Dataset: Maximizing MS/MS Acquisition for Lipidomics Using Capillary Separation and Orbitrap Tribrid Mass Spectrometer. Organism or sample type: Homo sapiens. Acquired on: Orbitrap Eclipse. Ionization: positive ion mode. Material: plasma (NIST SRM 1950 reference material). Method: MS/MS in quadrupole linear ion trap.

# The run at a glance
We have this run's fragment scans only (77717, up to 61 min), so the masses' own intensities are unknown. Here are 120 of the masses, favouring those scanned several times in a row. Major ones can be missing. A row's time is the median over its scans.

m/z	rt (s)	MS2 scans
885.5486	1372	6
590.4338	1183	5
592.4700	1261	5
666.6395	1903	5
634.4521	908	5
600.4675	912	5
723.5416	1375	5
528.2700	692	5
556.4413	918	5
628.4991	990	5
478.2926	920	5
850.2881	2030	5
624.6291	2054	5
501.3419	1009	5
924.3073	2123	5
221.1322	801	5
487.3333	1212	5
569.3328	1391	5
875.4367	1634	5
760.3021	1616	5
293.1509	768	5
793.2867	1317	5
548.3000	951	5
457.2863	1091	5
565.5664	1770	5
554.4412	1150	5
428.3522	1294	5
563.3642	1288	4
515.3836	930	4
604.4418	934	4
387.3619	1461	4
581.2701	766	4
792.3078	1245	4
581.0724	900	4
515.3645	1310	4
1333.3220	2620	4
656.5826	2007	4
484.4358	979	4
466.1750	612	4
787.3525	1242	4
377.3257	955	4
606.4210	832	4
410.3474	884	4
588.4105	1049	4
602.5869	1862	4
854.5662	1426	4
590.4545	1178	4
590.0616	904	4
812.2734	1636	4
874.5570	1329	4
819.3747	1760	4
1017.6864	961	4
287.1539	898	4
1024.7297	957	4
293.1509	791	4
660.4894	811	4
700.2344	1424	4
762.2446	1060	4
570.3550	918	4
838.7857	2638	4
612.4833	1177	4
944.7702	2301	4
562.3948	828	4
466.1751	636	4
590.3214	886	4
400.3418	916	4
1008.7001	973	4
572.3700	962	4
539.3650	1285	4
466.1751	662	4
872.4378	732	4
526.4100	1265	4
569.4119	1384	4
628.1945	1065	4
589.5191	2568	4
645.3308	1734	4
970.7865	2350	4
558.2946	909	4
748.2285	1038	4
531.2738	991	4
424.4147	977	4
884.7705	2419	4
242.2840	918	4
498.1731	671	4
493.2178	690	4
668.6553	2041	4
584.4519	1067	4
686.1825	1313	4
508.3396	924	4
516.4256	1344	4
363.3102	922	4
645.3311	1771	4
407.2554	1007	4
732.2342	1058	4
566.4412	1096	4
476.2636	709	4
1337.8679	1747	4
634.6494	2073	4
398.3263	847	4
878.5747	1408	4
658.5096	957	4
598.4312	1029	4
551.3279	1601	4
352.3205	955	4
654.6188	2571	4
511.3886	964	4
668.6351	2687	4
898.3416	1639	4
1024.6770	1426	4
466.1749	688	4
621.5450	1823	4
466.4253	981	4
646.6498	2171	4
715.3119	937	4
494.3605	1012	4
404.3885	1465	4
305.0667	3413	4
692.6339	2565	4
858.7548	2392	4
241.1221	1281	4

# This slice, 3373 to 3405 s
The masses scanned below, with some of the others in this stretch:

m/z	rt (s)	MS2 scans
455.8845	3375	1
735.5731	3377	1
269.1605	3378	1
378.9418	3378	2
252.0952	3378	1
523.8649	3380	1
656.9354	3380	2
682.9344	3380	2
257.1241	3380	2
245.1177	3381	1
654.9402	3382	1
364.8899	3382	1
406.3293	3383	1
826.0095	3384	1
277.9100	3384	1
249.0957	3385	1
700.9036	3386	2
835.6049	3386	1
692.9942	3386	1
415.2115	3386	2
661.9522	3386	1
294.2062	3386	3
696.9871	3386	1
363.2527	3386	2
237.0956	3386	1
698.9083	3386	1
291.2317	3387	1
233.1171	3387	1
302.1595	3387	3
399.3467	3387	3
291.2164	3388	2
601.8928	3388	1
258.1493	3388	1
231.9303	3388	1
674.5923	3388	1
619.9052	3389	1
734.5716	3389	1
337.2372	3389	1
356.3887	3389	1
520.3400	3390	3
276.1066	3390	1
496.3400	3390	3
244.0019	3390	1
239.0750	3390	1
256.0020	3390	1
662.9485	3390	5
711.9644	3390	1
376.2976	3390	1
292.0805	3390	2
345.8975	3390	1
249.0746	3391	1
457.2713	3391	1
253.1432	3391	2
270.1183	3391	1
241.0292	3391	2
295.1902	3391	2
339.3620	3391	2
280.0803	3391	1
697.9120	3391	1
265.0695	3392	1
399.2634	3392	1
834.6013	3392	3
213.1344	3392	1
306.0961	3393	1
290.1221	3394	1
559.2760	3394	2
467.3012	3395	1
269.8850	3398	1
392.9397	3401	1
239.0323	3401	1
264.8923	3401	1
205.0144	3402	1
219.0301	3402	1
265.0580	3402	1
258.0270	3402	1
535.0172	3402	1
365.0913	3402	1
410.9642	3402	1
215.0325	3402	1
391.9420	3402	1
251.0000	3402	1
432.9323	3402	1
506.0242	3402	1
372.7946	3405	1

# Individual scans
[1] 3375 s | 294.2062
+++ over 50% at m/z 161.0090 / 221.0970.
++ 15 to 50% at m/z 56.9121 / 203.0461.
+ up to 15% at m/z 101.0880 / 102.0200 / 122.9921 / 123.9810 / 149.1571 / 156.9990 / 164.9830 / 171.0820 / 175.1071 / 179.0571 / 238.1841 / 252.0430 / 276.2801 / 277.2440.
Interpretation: Best ion formula, uncertain: C17H28NO3+. Much of the strong signal is not assigned to this ion.

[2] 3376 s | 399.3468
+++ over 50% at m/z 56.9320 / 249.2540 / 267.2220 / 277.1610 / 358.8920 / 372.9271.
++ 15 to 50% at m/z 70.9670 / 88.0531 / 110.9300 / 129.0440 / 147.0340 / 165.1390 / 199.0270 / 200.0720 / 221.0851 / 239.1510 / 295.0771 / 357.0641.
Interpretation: Best ion formula, uncertain: C24H47O4+. A better scan would help confirm this. Much of the strong signal is not assigned to this ion.

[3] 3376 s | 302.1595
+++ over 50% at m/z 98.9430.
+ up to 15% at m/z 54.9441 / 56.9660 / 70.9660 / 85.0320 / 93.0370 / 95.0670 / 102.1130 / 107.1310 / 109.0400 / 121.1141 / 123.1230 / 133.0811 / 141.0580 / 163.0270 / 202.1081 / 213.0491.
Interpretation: The ion is C14H24NO6+. A better scan would help confirm this. Much of the strong signal is not assigned to this ion.

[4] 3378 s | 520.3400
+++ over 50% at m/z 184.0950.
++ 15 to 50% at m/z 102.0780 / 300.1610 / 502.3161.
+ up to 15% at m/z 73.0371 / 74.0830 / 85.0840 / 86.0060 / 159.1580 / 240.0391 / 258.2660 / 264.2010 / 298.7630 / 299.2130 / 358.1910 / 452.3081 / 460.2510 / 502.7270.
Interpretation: Best ion formula, uncertain: C26H51NO7P+. A better scan would help confirm this.

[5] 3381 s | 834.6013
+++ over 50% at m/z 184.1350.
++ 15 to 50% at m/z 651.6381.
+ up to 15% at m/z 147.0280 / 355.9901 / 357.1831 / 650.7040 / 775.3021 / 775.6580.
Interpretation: Best ion formula, uncertain: C48H85NO8P+.

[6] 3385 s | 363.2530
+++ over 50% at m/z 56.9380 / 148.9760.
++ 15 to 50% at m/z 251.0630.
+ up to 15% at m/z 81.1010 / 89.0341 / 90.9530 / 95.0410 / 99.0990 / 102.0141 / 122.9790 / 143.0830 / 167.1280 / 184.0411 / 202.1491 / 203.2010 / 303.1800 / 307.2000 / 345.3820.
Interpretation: Best ion formula, uncertain: C22H35O4+. Much of the strong signal is not assigned to this ion.

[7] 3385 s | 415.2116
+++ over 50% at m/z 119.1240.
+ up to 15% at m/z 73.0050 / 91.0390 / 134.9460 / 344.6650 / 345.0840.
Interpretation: Best ion formula, uncertain: C24H31O6+. A better scan would help confirm this. Much of the strong signal is not assigned to this ion.

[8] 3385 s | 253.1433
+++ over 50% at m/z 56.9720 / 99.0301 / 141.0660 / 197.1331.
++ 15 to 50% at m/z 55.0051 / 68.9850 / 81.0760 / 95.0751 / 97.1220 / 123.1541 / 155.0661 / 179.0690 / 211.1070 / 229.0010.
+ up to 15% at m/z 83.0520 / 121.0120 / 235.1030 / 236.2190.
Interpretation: Best ion formula, uncertain: C14H21O4+. The call may need more than this one scan. Much of the strong signal is not assigned to this ion.

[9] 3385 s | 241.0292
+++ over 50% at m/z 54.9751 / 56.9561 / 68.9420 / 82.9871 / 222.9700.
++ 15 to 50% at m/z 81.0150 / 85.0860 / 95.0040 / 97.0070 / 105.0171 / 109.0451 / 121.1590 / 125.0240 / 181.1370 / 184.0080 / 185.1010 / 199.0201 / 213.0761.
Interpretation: Unknown.

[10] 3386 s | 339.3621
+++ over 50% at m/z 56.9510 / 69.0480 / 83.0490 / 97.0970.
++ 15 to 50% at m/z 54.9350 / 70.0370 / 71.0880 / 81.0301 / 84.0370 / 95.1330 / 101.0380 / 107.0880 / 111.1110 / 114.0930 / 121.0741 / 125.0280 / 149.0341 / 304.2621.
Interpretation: Not annotated.

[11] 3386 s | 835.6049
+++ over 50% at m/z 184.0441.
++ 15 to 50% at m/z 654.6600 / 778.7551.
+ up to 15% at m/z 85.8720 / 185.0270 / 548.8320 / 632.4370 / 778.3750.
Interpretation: Best ion formula, uncertain: C48H85NO8P+. The selected precursor is its M+1 isotope peak.

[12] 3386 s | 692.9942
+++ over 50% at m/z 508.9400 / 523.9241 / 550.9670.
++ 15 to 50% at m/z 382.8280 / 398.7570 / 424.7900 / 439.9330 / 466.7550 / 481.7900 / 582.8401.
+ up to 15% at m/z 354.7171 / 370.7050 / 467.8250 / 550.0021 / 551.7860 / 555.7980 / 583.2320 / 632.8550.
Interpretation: Likely inorganic or metal-containing ion. Confidence 0.65.

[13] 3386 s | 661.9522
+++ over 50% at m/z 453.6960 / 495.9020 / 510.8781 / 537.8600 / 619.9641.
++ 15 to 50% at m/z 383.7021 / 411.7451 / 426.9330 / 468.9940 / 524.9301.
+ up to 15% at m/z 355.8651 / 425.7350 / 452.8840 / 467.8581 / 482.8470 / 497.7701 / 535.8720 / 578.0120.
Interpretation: Likely inorganic or metal-containing ion. Confidence 0.65.

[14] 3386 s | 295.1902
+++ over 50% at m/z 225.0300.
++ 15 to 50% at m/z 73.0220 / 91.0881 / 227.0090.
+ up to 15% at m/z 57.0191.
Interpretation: Likely siloxane background ion. A better scan would help confirm this. Confidence 0.93.

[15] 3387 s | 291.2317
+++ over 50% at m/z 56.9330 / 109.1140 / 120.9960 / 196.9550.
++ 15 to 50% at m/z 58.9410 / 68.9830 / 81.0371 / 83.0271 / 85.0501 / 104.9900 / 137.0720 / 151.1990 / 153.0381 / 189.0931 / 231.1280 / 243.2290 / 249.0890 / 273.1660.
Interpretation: Unknown.

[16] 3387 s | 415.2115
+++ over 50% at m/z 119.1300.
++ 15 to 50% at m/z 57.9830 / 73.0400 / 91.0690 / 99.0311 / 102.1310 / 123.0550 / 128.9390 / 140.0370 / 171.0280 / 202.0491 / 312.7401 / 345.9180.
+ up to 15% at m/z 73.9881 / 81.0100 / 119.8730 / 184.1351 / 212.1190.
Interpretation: Best ion formula, uncertain: C24H31O6+. A better scan would help confirm this. Much of the strong signal is not assigned to this ion.

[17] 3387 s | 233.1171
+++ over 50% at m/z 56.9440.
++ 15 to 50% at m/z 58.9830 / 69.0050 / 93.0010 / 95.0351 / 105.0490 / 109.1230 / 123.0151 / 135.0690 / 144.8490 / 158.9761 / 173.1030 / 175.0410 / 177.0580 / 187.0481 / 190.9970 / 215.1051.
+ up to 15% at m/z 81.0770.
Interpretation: Mass differences fit H2O to 215.1051.

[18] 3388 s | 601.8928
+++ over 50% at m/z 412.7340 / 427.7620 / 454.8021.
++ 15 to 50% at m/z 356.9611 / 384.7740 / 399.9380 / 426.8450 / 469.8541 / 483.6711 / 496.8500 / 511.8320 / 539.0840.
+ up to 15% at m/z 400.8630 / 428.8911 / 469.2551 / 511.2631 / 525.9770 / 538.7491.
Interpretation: Likely inorganic or metal-containing ion. Confidence 0.65.

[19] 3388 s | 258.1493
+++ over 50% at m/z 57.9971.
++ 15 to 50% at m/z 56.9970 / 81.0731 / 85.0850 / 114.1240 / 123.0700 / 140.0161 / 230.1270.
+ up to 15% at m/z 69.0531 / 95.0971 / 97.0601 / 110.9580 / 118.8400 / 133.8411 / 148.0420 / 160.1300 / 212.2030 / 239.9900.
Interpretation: Unknown.

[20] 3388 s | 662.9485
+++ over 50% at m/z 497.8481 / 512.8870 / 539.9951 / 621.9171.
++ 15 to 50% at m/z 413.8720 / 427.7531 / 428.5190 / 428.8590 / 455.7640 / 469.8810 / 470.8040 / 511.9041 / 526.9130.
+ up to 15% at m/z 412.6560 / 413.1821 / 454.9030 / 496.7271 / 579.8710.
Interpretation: Likely inorganic or metal-containing ion. Confidence 0.65.

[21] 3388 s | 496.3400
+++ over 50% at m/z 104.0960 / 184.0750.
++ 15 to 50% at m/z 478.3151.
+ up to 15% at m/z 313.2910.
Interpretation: Best ion formula, uncertain: C24H51NO7P+. Confidence 0.82.
Annotated peaks:
m/z 184.0750 C12H10NO+

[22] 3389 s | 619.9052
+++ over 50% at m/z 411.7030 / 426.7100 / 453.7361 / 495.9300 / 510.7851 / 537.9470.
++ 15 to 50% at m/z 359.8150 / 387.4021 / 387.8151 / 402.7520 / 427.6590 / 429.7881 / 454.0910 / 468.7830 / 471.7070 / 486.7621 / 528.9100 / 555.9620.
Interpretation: Likely inorganic or metal-containing ion. Confidence 0.65.

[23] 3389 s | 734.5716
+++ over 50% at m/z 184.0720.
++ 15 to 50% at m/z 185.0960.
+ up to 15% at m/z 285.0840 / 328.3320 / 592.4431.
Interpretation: Fragments are those of a phosphatidylcholine. Mass fits PC 32:0, C40H80NO8P, as [M+H]+. Only the total of carbons and double bonds is known.
Annotated peaks:
m/z 184.0720 C5H15NO4P+
m/z 185.0960 C13H13O+

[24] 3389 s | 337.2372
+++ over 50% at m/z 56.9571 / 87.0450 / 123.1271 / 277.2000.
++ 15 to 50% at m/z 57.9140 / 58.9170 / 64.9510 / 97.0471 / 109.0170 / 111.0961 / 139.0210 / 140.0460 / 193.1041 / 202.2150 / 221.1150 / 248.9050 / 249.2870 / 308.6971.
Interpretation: Best ion formula, uncertain: C20H33O4+. Much of the strong signal is not assigned to this ion.

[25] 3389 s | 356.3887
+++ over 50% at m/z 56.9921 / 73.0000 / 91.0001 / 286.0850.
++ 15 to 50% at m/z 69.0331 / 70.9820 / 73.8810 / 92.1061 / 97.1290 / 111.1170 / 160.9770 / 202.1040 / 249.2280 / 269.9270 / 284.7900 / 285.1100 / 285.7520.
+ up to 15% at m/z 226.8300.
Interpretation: No annotation.

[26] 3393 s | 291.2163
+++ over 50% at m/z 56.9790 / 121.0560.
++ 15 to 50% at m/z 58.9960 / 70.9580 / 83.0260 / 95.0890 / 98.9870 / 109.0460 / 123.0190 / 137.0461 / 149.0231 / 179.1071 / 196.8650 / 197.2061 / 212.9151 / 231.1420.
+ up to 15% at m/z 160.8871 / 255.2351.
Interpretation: Unknown.

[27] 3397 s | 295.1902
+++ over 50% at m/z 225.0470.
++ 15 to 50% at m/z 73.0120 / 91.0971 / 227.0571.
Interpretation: Likely siloxane background ion. A better scan would help confirm this. Confidence 0.93.

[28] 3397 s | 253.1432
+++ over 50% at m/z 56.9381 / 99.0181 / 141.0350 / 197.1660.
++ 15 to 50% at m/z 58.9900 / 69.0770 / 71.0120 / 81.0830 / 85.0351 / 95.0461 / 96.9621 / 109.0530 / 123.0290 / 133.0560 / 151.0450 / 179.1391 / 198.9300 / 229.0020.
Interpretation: Not annotated.

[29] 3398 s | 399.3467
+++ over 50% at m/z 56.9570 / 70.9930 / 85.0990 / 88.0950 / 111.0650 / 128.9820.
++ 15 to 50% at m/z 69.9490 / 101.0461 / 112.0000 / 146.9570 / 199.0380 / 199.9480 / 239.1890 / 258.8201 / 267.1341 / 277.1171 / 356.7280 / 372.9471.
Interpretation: Best ion formula, uncertain: C24H47O4+. Much of the strong signal is not assigned to this ion.

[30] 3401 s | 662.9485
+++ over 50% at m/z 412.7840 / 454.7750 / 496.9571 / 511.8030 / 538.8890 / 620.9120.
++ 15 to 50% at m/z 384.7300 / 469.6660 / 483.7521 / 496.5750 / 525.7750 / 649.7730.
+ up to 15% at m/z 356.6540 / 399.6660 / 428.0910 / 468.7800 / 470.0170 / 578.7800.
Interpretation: Likely inorganic or metal-containing ion. Confidence 0.65.

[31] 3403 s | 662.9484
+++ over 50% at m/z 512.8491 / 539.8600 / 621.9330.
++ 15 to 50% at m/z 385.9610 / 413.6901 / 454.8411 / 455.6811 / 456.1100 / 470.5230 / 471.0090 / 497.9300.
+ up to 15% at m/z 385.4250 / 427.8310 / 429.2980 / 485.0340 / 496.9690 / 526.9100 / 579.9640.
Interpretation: Likely inorganic or metal-containing ion. Confidence 0.65.

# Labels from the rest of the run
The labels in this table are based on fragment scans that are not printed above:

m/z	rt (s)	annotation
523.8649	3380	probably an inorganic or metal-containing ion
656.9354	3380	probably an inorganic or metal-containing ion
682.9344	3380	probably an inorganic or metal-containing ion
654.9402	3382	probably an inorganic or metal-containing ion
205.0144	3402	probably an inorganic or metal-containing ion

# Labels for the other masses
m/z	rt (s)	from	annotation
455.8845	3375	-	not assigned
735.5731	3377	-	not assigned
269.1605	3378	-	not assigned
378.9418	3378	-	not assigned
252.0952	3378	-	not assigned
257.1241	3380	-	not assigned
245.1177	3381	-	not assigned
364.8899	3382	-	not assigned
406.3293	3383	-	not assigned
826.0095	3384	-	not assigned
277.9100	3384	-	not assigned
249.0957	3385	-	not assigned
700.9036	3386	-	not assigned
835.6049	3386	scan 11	perhaps an isotope peak of C48H85NO8P+
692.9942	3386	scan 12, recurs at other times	probably an inorganic or metal-containing ion (perhaps background, or a peak's tail)
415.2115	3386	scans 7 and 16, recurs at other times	tentatively C24H31O6+ (the spectrum may be mixed) (perhaps background, or a peak's tail)
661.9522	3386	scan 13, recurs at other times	probably an inorganic or metal-containing ion (perhaps background, or a peak's tail)
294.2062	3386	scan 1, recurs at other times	tentatively C17H28NO3+ (the spectrum may be mixed) (perhaps background, or a peak's tail)
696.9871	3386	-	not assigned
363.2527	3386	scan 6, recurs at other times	tentatively C22H35O4+ (the spectrum may be mixed) (perhaps background, or a peak's tail)
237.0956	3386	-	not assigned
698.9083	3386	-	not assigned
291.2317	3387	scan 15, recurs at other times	not assigned (perhaps background, or a peak's tail)
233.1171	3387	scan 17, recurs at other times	not assigned (perhaps background, or a peak's tail)
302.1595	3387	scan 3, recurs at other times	probably C14H24NO6+ (the spectrum may be mixed) (perhaps background, or a peak's tail)
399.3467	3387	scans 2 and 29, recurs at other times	tentatively C24H47O4+ (the spectrum may be mixed) (perhaps background, or a peak's tail)
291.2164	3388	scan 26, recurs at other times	not assigned (perhaps background, or a peak's tail)
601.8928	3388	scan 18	probably an inorganic or metal-containing ion
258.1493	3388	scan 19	not assigned
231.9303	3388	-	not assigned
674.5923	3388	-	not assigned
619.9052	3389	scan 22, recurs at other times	probably an inorganic or metal-containing ion (perhaps background, or a peak's tail)
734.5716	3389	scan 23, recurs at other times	PC 32:0, C40H80NO8P [M+H]+ (perhaps background, or a peak's tail)
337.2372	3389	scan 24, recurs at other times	tentatively C20H33O4+ (the spectrum may be mixed) (perhaps background, or a peak's tail)
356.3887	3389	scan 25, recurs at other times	not assigned (perhaps background, or a peak's tail)
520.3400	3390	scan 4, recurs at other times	tentatively C26H51NO7P+ (perhaps background, or a peak's tail)
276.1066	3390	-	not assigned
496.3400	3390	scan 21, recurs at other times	tentatively C24H51NO7P+ (perhaps background, or a peak's tail)
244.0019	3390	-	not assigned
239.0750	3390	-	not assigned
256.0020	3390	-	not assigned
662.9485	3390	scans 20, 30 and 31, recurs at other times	probably an inorganic or metal-containing ion (perhaps background, or a peak's tail)
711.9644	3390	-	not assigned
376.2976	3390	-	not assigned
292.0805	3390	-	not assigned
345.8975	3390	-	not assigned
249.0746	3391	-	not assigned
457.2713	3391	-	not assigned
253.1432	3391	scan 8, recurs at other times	tentatively C14H21O4+ (the spectrum may be mixed) (perhaps background, or a peak's tail)
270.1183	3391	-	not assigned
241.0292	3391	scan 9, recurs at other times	not assigned (perhaps background, or a peak's tail)
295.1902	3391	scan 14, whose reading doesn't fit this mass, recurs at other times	not assigned (perhaps background, or a peak's tail)
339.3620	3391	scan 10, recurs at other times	not assigned (perhaps background, or a peak's tail)
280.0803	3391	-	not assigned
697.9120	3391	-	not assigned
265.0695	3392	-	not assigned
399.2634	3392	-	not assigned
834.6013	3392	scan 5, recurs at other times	tentatively C48H85NO8P+ (perhaps background, or a peak's tail)
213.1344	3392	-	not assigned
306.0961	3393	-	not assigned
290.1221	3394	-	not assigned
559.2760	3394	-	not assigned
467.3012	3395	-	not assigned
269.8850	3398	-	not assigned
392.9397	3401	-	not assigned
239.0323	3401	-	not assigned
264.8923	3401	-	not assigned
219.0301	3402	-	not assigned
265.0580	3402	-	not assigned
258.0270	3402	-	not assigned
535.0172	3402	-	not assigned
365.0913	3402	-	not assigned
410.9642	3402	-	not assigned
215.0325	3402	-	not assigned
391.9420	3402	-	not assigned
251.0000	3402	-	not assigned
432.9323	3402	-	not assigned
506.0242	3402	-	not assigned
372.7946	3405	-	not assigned